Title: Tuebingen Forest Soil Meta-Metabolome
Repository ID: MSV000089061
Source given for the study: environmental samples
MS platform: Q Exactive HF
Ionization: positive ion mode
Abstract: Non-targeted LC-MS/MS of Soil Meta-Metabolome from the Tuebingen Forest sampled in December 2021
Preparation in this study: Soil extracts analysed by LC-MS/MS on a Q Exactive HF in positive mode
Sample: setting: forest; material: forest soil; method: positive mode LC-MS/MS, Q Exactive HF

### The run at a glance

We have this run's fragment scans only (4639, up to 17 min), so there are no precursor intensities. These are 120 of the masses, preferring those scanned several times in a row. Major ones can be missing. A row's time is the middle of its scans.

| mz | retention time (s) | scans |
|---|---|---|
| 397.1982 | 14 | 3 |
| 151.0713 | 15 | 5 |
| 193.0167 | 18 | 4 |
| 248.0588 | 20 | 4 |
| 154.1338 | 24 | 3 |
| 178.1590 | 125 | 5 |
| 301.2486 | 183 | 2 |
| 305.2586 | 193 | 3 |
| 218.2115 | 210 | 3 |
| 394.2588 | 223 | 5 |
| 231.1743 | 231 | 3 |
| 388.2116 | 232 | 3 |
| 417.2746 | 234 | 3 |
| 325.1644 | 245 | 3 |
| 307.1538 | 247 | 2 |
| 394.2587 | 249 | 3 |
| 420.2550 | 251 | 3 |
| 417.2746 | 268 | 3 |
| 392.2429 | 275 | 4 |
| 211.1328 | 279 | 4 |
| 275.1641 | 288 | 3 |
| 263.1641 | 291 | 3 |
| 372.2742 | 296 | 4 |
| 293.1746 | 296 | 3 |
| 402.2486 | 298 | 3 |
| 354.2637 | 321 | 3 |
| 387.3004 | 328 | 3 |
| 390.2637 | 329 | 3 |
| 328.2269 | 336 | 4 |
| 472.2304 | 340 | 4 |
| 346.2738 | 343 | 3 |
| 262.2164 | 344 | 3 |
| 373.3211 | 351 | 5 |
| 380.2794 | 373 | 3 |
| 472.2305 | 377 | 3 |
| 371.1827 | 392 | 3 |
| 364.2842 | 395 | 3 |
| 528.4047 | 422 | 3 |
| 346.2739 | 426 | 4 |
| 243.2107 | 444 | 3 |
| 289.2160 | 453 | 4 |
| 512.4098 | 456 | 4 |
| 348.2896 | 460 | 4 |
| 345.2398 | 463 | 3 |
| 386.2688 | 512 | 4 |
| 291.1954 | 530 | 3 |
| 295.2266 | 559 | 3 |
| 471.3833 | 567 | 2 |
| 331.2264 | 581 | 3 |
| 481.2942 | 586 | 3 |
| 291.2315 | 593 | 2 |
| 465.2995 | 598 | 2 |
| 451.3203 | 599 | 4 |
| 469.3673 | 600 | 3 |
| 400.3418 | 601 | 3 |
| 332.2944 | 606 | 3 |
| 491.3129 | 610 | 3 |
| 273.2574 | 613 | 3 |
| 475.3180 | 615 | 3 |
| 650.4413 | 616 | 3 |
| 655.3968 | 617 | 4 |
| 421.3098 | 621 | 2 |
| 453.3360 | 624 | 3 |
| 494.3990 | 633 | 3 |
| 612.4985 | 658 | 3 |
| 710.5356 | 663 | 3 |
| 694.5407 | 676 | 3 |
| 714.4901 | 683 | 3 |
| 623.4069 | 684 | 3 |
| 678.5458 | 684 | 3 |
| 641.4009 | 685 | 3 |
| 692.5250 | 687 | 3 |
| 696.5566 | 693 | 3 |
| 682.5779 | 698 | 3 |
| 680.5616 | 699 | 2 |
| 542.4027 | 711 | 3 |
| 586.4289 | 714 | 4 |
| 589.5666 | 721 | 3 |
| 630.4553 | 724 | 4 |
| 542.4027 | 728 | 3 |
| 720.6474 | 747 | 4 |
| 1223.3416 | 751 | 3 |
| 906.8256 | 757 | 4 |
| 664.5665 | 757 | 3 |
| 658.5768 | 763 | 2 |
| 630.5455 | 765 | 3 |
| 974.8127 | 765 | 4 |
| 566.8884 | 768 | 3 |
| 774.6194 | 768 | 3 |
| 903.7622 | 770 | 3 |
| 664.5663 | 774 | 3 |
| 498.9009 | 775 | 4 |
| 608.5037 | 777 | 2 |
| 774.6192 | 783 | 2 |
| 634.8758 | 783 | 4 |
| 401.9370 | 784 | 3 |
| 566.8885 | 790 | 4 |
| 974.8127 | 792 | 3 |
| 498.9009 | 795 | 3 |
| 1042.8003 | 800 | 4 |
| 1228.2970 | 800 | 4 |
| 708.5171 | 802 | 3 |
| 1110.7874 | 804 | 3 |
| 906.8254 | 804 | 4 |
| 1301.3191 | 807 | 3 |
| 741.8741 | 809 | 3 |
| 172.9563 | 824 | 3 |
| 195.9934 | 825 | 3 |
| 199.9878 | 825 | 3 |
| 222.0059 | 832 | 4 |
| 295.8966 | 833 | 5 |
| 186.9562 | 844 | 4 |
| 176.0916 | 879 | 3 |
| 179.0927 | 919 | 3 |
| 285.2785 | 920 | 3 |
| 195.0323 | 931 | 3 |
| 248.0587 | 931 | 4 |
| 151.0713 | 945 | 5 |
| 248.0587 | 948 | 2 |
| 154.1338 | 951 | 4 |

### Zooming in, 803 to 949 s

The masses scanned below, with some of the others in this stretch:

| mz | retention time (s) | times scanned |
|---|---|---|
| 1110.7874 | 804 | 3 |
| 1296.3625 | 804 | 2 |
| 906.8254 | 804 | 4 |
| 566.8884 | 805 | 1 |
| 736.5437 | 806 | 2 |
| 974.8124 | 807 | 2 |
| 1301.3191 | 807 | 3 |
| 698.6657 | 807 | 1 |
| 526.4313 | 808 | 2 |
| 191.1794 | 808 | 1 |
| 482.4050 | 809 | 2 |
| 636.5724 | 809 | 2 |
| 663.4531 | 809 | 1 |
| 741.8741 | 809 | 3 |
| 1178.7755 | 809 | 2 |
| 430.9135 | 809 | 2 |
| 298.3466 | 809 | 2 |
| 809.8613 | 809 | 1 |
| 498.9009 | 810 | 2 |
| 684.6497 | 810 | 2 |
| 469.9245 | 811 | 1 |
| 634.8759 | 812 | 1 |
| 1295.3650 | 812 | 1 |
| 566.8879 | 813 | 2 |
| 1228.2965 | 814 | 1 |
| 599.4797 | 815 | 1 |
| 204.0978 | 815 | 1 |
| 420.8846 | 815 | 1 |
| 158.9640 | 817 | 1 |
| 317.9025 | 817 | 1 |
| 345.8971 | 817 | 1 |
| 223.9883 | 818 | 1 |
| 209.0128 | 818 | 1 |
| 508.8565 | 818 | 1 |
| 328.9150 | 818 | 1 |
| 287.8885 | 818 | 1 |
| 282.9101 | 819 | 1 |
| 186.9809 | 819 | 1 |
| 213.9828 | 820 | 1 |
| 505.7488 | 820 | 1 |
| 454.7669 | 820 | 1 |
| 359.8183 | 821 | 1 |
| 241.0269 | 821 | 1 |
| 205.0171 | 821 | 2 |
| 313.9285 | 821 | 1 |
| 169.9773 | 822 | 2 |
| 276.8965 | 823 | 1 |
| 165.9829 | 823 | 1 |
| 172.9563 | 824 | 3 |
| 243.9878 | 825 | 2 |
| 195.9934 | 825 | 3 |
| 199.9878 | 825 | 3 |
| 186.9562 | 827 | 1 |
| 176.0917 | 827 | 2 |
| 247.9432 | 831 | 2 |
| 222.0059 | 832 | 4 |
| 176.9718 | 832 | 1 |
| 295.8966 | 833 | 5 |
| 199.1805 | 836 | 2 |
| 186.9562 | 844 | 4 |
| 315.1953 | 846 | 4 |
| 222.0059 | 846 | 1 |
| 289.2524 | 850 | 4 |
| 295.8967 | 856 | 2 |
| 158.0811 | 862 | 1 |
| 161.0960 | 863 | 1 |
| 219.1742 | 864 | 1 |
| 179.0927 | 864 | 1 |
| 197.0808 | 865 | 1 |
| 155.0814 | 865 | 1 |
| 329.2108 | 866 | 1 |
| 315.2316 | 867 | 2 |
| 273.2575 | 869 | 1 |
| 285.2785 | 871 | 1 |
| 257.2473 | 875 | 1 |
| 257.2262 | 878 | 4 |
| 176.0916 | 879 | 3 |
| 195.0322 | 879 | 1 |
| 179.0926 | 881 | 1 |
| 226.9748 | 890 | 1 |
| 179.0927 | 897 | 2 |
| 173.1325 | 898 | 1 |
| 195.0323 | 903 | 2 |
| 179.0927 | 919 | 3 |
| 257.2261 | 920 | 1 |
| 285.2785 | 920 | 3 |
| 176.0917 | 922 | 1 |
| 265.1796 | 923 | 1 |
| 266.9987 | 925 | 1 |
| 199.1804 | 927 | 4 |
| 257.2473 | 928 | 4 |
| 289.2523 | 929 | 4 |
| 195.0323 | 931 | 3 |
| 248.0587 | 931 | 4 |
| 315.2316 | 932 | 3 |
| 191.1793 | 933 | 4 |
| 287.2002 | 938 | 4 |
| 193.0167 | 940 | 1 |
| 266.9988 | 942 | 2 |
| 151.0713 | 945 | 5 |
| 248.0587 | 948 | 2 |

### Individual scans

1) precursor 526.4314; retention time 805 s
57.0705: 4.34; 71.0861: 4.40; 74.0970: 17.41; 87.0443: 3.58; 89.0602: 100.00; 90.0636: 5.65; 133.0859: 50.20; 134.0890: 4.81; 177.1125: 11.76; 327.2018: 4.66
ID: Ion formula probably C27H60NO8+. Likely class: Organooxygen compounds.
Peak assignments: 57.0705: C4H9+; 71.0861: C5H11+; 327.2018: C14H31O8+
Candidates for C27H56O8 [M+NH4]+, with the chance of each: CCCCCCCCCCCCCOCCOCCOCCOCCOCCOCCOCCO, p=0.24; CC(C)CCCCCCCCCCOCCOCCOCCOCCOCCOCCOCCO, p=0.03; CCCCCCCCCCCC(C)OCCOCCOCCOCCOCCOCCOCCO (in silico), p=0.03; none of these, p=0.70

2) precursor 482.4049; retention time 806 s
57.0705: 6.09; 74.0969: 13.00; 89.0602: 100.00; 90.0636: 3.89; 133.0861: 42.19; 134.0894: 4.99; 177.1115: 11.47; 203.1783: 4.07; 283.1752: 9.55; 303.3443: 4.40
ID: Likely formula C25H52O7 ([M+NH4]+, ion C25H56NO7+). Likely class: Organooxygen compounds.
Peak assignments: 57.0705: C4H9+; 283.1752: C12H27O7+
Candidates for C25H52O7 [M+NH4]+, with the chance of each: CCCCCCCCCCCCCOCCOCCOCCOCCOCCOCCO, p=0.21; CCCCCCCCCCCC(C)OCCOCCOCCOCCOCCOCCO (in silico), p=0.12; CC(C)CCCCCCCCCCOCCOCCOCCOCCOCCOCCO, p=0.03; none of these, p=0.64

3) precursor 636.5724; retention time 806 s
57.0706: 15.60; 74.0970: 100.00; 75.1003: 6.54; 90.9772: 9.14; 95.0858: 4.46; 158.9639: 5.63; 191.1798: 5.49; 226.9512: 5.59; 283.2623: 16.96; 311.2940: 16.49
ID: By mass alone: 74.0970 C4H12N+. Formula candidates: C43H74NO2+, score 0.34.

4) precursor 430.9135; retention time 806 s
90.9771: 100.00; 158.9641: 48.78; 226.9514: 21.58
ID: Likely salt cluster ion.

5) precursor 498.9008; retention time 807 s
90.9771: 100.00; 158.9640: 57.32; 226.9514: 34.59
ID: Likely salt cluster ion.

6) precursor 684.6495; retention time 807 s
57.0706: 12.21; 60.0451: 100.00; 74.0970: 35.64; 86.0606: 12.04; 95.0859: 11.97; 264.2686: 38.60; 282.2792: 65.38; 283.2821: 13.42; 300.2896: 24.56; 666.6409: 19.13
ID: Likely formula C42H85NO5 ([M+H]+, ion C42H86NO5+). Likely class: Sphingolipids.
Peak assignments: 57.0706: C4H9+; 60.0451: C2H6NO+; 74.0970: C4H12N+; 86.0606: C4H8NO+; 95.0859: C7H11+; 264.2686: C18H34N+; 282.2792: C18H36NO+; 300.2896: C18H38NO2+; 666.6409: C42H84NO4+

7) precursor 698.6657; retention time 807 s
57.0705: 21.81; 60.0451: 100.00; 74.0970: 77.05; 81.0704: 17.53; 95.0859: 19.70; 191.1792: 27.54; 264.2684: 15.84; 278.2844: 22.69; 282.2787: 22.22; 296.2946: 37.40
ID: Likely formula C43H87NO5 ([M+H]+, ion C43H88NO5+).
Peak assignments: 57.0705: C4H9+; 60.0451: C2H6NO+; 74.0970: C4H12N+; 81.0704: C6H9+; 95.0859: C7H11+; 191.1792: C14H23+; 264.2684: C18H34N+; 278.2844: C19H36N+; 282.2787: C18H36NO+; 296.2946: C19H38NO+

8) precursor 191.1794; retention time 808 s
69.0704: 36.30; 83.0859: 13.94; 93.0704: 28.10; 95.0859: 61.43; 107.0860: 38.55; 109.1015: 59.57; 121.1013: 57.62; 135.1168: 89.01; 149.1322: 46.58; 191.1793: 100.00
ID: Composition C14H23+; not identified further. May be an in-source fragment.
Peak assignments: 69.0704: C5H9+; 83.0859: C6H11+; 93.0704: C7H9+; 95.0859: C7H11+; 107.0860: C8H11+; 109.1015: C8H13+; 149.1322: C11H17+; 191.1793: C14H23+ (precursor)

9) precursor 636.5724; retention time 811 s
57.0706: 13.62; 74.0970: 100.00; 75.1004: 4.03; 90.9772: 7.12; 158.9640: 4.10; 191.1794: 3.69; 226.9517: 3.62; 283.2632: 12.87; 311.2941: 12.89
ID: By mass alone: 74.0970 C4H12N+. Formula candidates: C43H74NO2+, score 0.30.

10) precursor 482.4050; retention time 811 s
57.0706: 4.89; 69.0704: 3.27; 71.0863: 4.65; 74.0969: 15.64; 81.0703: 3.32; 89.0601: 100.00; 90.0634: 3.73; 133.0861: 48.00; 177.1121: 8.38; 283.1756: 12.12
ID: Likely formula C25H52O7 ([M+NH4]+, ion C25H56NO7+). Likely class: Organooxygen compounds.
Peak assignments: 57.0706: C4H9+; 71.0863: C5H11+; 283.1756: C12H27O7+
Candidates for C25H52O7 [M+NH4]+, with the chance of each: CCCCCCCCCCCCCOCCOCCOCCOCCOCCOCCO, p=0.21; CCCCCCCCCCCC(C)OCCOCCOCCOCCOCCOCCO (in silico), p=0.12; CC(C)CCCCCCCCCCOCCOCCOCCOCCOCCOCCO, p=0.03; none of these, p=0.64

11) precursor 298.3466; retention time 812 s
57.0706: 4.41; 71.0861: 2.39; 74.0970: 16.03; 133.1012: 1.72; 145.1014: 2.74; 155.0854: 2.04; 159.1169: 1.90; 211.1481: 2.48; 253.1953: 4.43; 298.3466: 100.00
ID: Composition C20H44N+; not identified further. Likely class: Organonitrogen compounds.
Peak assignments: 57.0706: C4H9+; 71.0861: C5H11+; 74.0970: C4H12N+; 298.3466: C20H44N+ (precursor)

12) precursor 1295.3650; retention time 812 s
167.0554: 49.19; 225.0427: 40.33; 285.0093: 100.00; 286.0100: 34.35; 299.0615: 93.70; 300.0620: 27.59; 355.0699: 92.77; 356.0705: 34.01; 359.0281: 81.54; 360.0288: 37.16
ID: Likely siloxane background ion.

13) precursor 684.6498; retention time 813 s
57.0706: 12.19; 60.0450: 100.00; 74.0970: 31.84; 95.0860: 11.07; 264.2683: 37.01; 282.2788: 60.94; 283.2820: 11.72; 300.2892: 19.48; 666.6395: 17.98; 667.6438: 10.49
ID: Likely formula C42H85NO5 ([M+H]+, ion C42H86NO5+). Likely class: Sphingolipids.
Peak assignments: 57.0706: C4H9+; 60.0450: C2H6NO+; 74.0970: C4H12N+; 95.0860: C7H11+; 264.2683: C18H34N+; 282.2788: C18H36NO+; 666.6395: C42H84NO4+

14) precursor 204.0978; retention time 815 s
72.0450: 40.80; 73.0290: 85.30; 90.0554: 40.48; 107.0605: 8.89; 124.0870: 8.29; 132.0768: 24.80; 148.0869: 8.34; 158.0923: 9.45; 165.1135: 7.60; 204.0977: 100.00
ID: Ion formula probably C7H14N3O4+.
Peak assignments: 72.0450: C3H6NO+; 73.0290: C3H5O2+; 90.0554: C3H8NO2+; 107.0605: C6H7N2+; 124.0870: C6H10N3+; 132.0768: C4H10N3O2+; 158.0923: C6H12N3O2+; 204.0977: C7H14N3O4+ (precursor)

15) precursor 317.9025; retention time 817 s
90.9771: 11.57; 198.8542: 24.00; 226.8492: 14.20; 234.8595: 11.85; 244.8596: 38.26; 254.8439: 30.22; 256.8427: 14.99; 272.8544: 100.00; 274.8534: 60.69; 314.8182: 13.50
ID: Likely inorganic or metal-containing ion.

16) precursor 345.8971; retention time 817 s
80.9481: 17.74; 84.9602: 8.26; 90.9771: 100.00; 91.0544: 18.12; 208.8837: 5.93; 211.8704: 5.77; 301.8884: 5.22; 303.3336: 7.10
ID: Likely inorganic or metal-containing ion.

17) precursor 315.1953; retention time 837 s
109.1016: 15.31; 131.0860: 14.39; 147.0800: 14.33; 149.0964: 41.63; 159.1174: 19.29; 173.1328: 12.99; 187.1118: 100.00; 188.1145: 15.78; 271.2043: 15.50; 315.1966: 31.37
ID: Composition C20H27O3+; not identified further. Likely class: Prenol lipids.
Peak assignments: 109.1016: C8H13+; 147.0800: C10H11O+; 149.0964: C10H13O+; 187.1118: C13H15O+; 315.1966: C20H27O3+ (precursor)

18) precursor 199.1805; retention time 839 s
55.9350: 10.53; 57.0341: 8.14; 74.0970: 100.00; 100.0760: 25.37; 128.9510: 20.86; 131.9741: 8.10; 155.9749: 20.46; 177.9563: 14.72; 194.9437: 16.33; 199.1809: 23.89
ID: Likely formula C11H22N2O ([M+H]+, ion C11H23N2O+). Likely class: Organic carbonic acids and derivatives.
Peak assignments: 57.0341: C3H5O+; 74.0970: C4H12N+; 100.0760: C5H10NO+; 199.1809: C11H23N2O+ (precursor)
Candidates for C11H22N2O [M+H]+, with the chance of each: 3-cyclohexyl-1,1-diethylurea, CCN(CC)C(=O)NC1CCCCC1, p=0.45; none of these, p=0.55

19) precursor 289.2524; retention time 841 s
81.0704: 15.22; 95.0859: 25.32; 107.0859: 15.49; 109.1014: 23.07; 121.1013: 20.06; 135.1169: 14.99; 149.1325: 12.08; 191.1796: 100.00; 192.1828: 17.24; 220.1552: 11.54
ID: Composition C20H33O+; not identified further.
Peak assignments: 81.0704: C6H9+; 95.0859: C7H11+; 107.0859: C8H11+; 109.1014: C8H13+; 149.1325: C11H17+; 191.1796: C14H23+

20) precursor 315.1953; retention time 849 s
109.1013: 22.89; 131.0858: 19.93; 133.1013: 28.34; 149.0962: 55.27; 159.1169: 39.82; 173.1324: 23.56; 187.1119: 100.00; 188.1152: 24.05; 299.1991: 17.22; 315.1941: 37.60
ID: [M+H]+ of C20H26O3; a weak lead is CC(C)c1ccc2c(c1)C(=O)CC1C(C)(C(=O)O)CCCC21C or something close to it. Likely class: Prenol lipids.
Peak assignments: 109.1013: C8H13+; 149.0962: C10H13O+; 187.1119: C13H15O+; 315.1941: C20H27O3+ (precursor)
Candidates for C20H26O3 [M+H]+, with the chance of each: CC(C)c1ccc2c(c1)C(=O)CC1C(C)(C(=O)O)CCCC21C, p=0.15; CC(C)c1ccc2c(c1)C(=O)CC1C(C)(OC=O)CCCC21C, p=0.05; C=C(CO)c1ccc2c(c1)CCC1C(C)(C(=O)O)CCCC21C, p=0.05; none of these, p=0.75

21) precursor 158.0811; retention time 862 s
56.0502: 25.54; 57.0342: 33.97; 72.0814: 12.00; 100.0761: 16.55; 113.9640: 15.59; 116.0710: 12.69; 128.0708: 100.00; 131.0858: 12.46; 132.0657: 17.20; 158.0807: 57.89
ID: Composition C7H12NO3+; not identified further.
Peak assignments: 56.0502: C3H6N+; 57.0342: C3H5O+; 72.0814: C4H10N+; 100.0761: C5H10NO+; 116.0710: C5H10NO2+; 128.0708: C6H10NO2+; 132.0657: C5H10NO3+; 158.0807: C7H12NO3+ (precursor)

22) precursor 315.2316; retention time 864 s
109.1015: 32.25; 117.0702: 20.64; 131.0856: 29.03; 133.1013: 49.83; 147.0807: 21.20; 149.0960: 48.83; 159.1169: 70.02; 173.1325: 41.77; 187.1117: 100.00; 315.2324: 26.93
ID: [M+H]+ of C21H30O2; a weak lead is Methyl dehydroabietate, COC(=O)C1(C)CCCC2(C)c3ccc(C(C)C)cc3CCC12 or something close to it. Likely class: Prenol lipids.
Peak assignments: 109.1015: C8H13+; 117.0702: C9H9+; 147.0807: C10H11O+; 149.0960: C10H13O+; 187.1117: C13H15O+; 315.2324: C21H31O2+ (precursor)
Candidates for C21H30O2 [M+H]+, with the chance of each: Methyl dehydroabietate, COC(=O)C1(C)CCCC2(C)c3ccc(C(C)C)cc3CCC12, p=0.28; Cc1cc2c(cc1C(C)C)CCC1C(C)(C(=O)O)CCCC21C, p=0.03; none of these, p=0.69

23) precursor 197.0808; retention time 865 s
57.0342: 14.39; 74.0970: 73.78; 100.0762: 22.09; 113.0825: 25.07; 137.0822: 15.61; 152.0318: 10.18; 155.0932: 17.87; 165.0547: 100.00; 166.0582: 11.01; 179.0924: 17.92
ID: Likely formula C10H12O4 ([M+H]+, ion C10H13O4+). Some main peaks are unassigned, so the spectrum may be mixed.

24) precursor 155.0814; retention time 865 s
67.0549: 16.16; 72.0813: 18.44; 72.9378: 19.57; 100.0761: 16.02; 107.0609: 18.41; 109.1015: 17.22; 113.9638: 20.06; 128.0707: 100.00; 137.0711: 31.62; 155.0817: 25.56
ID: Likely formula C7H10N2O2 ([M+H]+, ion C7H11N2O2+).
Peak assignments: 67.0549: C5H7+; 72.0813: C4H10N+; 100.0761: C5H10NO+; 107.0609: C6H7N2+; 128.0707: C6H10NO2+; 137.0711: C7H9N2O+; 155.0817: C7H11N2O2+ (precursor)

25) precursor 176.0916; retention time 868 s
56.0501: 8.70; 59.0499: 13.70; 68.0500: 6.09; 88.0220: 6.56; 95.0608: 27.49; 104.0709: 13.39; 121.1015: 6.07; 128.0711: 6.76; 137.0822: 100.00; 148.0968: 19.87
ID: Composition C7H14NO4+; not identified further. This ion alone may not settle the call.

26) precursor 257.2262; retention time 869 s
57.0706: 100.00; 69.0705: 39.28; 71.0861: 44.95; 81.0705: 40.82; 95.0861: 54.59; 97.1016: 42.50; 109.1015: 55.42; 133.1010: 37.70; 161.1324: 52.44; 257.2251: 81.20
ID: By mass alone: 161.1324 C12H17+, 109.1015 C8H13+, 97.1016 C7H13+, 95.0861 C7H11+.

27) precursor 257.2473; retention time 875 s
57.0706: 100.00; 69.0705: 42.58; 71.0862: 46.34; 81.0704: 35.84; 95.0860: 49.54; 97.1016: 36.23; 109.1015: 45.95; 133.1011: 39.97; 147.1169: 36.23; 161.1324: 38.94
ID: Likely Palmitic acid, CCCCCCCCCCCCCCCC(=O)O or a close isomer (C16H32O2, [M+H]+).
Peak assignments: 57.0706: C4H9+; 69.0705: C5H9+; 71.0862: C5H11+; 81.0704: C6H9+; 95.0860: C7H11+; 97.1016: C7H13+; 109.1015: C8H13+
Candidates for C16H32O2 [M+H]+, with the chance of each: Palmitic acid, CCCCCCCCCCCCCCCC(=O)O, p=0.46; none of these, p=0.54

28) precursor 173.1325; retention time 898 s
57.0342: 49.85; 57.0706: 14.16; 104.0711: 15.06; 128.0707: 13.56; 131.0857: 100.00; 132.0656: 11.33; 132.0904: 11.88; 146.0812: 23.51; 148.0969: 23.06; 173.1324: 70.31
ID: Composition C13H17+; not identified further. May be an in-source fragment.

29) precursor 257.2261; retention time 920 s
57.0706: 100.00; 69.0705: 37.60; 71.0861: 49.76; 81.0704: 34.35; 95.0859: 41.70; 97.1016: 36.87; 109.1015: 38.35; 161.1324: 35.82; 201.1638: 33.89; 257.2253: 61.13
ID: Neutral losses: C4H8 to 201.1638. By mass alone: 161.1324 C12H17+, 109.1015 C8H13+, 97.1016 C7H13+, 95.0859 C7H11+, 81.0704 C6H9+.

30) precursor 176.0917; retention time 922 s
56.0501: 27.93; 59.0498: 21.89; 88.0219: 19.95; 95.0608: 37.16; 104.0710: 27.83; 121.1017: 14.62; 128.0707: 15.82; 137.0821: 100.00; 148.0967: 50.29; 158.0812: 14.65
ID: Composition C7H14NO4+; not identified further. A better scan would help confirm this.

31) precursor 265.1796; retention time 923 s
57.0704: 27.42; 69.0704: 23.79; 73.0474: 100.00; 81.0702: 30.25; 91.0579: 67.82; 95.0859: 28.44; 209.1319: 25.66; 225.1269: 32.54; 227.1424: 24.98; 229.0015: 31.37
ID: Ion formula probably C16H25O3+.
Peak assignments: 57.0704: C4H9+; 69.0704: C5H9+; 81.0702: C6H9+; 95.0859: C7H11+

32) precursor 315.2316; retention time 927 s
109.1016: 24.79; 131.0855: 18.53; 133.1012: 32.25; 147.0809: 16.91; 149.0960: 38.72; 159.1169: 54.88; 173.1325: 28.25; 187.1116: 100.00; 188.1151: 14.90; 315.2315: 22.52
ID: [M+H]+ of C21H30O2; a weak lead is Methyl dehydroabietate, COC(=O)C1(C)CCCC2(C)c3ccc(C(C)C)cc3CCC12 or something close to it. Likely class: Prenol lipids.
Peak assignments: 109.1016: C8H13+; 147.0809: C10H11O+; 149.0960: C10H13O+; 187.1116: C13H15O+; 315.2315: C21H31O2+ (precursor)
Candidates for C21H30O2 [M+H]+, with the chance of each: Methyl dehydroabietate, COC(=O)C1(C)CCCC2(C)c3ccc(C(C)C)cc3CCC12, p=0.27; Cc1cc2c(cc1C(C)C)CCC1C(C)(C(=O)O)CCCC21C, p=0.03; none of these, p=0.70

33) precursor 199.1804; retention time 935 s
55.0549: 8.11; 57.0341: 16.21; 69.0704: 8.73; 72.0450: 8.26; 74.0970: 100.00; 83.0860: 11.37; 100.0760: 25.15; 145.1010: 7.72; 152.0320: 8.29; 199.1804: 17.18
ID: Likely formula C11H22N2O ([M+H]+, ion C11H23N2O+). Likely class: Organic carbonic acids and derivatives.
Peak assignments: 55.0549: C4H7+; 57.0341: C3H5O+; 69.0704: C5H9+; 72.0450: C3H6NO+; 74.0970: C4H12N+; 83.0860: C6H11+; 100.0760: C5H10NO+; 199.1804: C11H23N2O+ (precursor)
Candidates for C11H22N2O [M+H]+, with the chance of each: 3-cyclohexyl-1,1-diethylurea, CCN(CC)C(=O)NC1CCCCC1, p=0.30; none of these, p=0.70

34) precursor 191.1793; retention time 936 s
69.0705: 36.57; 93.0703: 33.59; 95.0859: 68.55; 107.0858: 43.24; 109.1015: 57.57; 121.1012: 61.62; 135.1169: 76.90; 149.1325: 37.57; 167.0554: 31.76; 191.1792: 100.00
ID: Composition C14H23+; not identified further.
Peak assignments: 69.0705: C5H9+; 93.0703: C7H9+; 95.0859: C7H11+; 107.0858: C8H11+; 109.1015: C8H13+; 149.1325: C11H17+; 191.1792: C14H23+ (precursor)

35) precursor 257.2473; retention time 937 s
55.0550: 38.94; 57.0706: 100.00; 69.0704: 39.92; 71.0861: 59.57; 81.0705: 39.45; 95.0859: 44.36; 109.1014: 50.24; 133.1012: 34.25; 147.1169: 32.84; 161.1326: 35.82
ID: Likely formula C16H32O2 ([M+H]+, ion C16H33O2+).
Peak assignments: 55.0550: C4H7+; 57.0706: C4H9+; 69.0704: C5H9+; 71.0861: C5H11+; 81.0705: C6H9+; 95.0859: C7H11+; 109.1014: C8H13+

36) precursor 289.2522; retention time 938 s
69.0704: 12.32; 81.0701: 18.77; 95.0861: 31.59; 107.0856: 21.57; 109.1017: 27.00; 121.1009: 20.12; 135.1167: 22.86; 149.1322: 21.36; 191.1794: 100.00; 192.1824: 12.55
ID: Composition C20H33O+; not identified further.
Peak assignments: 69.0704: C5H9+; 81.0701: C6H9+; 95.0861: C7H11+; 107.0856: C8H11+; 109.1017: C8H13+; 149.1322: C11H17+; 191.1794: C14H23+

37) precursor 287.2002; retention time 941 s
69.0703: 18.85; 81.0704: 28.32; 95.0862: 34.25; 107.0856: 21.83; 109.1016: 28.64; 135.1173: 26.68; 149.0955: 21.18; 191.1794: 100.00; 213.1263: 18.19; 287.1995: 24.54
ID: Composition C19H27O2+; not identified further.
Peak assignments: 69.0703: C5H9+; 81.0704: C6H9+; 95.0862: C7H11+; 107.0856: C8H11+; 109.1016: C8H13+; 149.0955: C10H13O+; 191.1794: C14H23+; 287.1995: C19H27O2+ (precursor)

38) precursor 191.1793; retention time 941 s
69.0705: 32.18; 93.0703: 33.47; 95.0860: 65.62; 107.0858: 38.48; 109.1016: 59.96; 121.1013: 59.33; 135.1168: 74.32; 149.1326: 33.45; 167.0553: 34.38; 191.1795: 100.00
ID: Composition C14H23+; not identified further.
Peak assignments: 69.0705: C5H9+; 93.0703: C7H9+; 95.0860: C7H11+; 107.0858: C8H11+; 109.1016: C8H13+; 149.1326: C11H17+; 191.1795: C14H23+ (precursor)

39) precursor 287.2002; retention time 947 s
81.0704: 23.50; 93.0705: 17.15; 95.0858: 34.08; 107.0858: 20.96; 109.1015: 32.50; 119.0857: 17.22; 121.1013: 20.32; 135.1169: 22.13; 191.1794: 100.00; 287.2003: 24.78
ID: Composition C19H27O2+; not identified further.
Peak assignments: 81.0704: C6H9+; 93.0705: C7H9+; 95.0858: C7H11+; 107.0858: C8H11+; 109.1015: C8H13+; 119.0857: C9H11+; 191.1794: C14H23+; 287.2003: C19H27O2+ (precursor)

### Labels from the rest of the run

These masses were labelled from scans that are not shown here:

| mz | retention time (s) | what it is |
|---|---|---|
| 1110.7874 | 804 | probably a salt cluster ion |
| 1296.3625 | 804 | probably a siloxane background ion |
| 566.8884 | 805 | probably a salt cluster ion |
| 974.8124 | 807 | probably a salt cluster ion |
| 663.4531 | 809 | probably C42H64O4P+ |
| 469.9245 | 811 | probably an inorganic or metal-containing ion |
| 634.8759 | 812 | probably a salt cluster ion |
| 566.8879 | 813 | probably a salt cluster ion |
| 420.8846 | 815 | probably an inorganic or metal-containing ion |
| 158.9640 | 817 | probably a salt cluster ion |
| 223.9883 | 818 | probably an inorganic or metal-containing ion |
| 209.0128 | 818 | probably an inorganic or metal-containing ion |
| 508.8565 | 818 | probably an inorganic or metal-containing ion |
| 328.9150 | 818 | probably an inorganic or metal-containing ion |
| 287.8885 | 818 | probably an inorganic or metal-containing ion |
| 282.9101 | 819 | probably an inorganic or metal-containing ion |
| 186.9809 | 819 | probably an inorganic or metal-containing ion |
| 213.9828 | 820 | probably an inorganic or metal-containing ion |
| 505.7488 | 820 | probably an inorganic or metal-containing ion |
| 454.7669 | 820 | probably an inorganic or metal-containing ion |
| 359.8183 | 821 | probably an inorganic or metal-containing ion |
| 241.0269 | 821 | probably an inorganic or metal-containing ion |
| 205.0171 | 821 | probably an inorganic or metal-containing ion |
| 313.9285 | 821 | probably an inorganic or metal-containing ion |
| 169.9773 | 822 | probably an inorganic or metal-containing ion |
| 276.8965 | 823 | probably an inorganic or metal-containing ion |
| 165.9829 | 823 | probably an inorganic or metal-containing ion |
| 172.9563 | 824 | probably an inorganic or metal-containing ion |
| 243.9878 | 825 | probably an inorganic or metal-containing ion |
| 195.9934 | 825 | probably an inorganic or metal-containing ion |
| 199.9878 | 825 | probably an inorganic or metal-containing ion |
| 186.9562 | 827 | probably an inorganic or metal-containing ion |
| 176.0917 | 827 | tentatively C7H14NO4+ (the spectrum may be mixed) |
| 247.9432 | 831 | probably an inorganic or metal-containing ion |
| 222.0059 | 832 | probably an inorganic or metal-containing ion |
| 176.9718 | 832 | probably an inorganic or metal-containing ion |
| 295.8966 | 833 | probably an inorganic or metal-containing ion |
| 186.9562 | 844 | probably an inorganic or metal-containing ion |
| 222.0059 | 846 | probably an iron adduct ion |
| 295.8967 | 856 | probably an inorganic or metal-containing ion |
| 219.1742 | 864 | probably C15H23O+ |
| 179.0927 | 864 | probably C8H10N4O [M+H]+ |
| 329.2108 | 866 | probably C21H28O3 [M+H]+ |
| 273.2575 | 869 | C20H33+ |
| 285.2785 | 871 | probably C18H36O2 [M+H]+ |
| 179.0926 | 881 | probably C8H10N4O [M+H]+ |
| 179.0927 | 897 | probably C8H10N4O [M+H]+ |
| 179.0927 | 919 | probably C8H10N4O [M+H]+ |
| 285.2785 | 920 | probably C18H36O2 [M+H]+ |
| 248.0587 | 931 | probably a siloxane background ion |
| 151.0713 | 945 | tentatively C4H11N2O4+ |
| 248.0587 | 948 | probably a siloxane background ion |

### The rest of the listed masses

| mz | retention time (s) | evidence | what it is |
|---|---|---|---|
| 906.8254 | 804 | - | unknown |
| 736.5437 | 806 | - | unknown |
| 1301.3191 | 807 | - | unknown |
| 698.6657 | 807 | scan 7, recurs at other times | probably C43H87NO5 [M+H]+ (perhaps background, or a peak's tail) |
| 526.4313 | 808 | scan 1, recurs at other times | tentatively C27H60NO8+ (perhaps background, or a peak's tail) |
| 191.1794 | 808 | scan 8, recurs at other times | C14H23+ (perhaps background, or a peak's tail) |
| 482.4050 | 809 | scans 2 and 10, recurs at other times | probably C25H52O7 [M+NH4]+ (perhaps background, or a peak's tail) |
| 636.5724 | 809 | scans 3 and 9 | unknown |
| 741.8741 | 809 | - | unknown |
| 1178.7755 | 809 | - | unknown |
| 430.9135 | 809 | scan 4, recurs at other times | probably a salt cluster ion (perhaps background, or a peak's tail) |
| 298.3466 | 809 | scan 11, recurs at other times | C20H44N+ (perhaps background, or a peak's tail) |
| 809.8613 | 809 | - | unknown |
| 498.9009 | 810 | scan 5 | probably a salt cluster ion |
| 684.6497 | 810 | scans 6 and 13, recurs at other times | probably C42H85NO5 [M+H]+ (perhaps background, or a peak's tail) |
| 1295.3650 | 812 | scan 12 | probably a siloxane background ion |
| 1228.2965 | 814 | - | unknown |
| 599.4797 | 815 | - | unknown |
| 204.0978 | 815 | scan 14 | tentatively C7H14N3O4+ |
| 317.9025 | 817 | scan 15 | probably an inorganic or metal-containing ion |
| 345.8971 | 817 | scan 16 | probably an inorganic or metal-containing ion |
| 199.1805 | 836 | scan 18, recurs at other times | probably C11H22N2O [M+H]+ (perhaps background, or a peak's tail) |
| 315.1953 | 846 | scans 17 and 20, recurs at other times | tentatively CC(C)c1ccc2c(c1)C(=O)CC1C(C)(C(=O)O)CCCC21C or an isomer, C20H26O3 [M+H]+ (perhaps background, or a peak's tail) |
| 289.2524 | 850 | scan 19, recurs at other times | C20H33O+ (perhaps background, or a peak's tail) |
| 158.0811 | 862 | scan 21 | C7H12NO3+ |
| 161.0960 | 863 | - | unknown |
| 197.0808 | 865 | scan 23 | probably C10H12O4 [M+H]+ (the spectrum may be mixed) |
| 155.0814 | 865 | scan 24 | probably C7H10N2O2 [M+H]+ |
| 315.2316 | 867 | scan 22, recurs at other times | tentatively Methyl dehydroabietate or an isomer, C21H30O2 [M+H]+ (perhaps background, or a peak's tail) |
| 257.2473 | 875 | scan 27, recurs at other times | likely Palmitic acid or an isomer, C16H32O2 [M+H]+ (perhaps background, or a peak's tail) |
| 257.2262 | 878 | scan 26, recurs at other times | unknown (perhaps background, or a peak's tail) |
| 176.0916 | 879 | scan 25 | probably C7H14NO4+ |
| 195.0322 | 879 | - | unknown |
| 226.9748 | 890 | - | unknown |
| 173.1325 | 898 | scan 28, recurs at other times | probably C13H17+ (perhaps background, or a peak's tail) |
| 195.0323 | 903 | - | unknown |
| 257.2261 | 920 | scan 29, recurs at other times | unknown (perhaps background, or a peak's tail) |
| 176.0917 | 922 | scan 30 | probably C7H14NO4+ |
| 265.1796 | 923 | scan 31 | tentatively C16H25O3+ |
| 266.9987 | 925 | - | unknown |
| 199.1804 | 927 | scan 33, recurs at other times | probably C11H22N2O [M+H]+ (perhaps background, or a peak's tail) |
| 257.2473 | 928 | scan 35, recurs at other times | probably C16H32O2 [M+H]+ (perhaps background, or a peak's tail) |
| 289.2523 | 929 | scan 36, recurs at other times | C20H33O+ (perhaps background, or a peak's tail) |
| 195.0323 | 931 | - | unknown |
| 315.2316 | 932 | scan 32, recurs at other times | tentatively Methyl dehydroabietate or an isomer, C21H30O2 [M+H]+ (perhaps background, or a peak's tail) |
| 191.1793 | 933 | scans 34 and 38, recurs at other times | C14H23+ (perhaps background, or a peak's tail) |
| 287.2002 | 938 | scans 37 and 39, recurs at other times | C19H27O2+ (perhaps background, or a peak's tail) |
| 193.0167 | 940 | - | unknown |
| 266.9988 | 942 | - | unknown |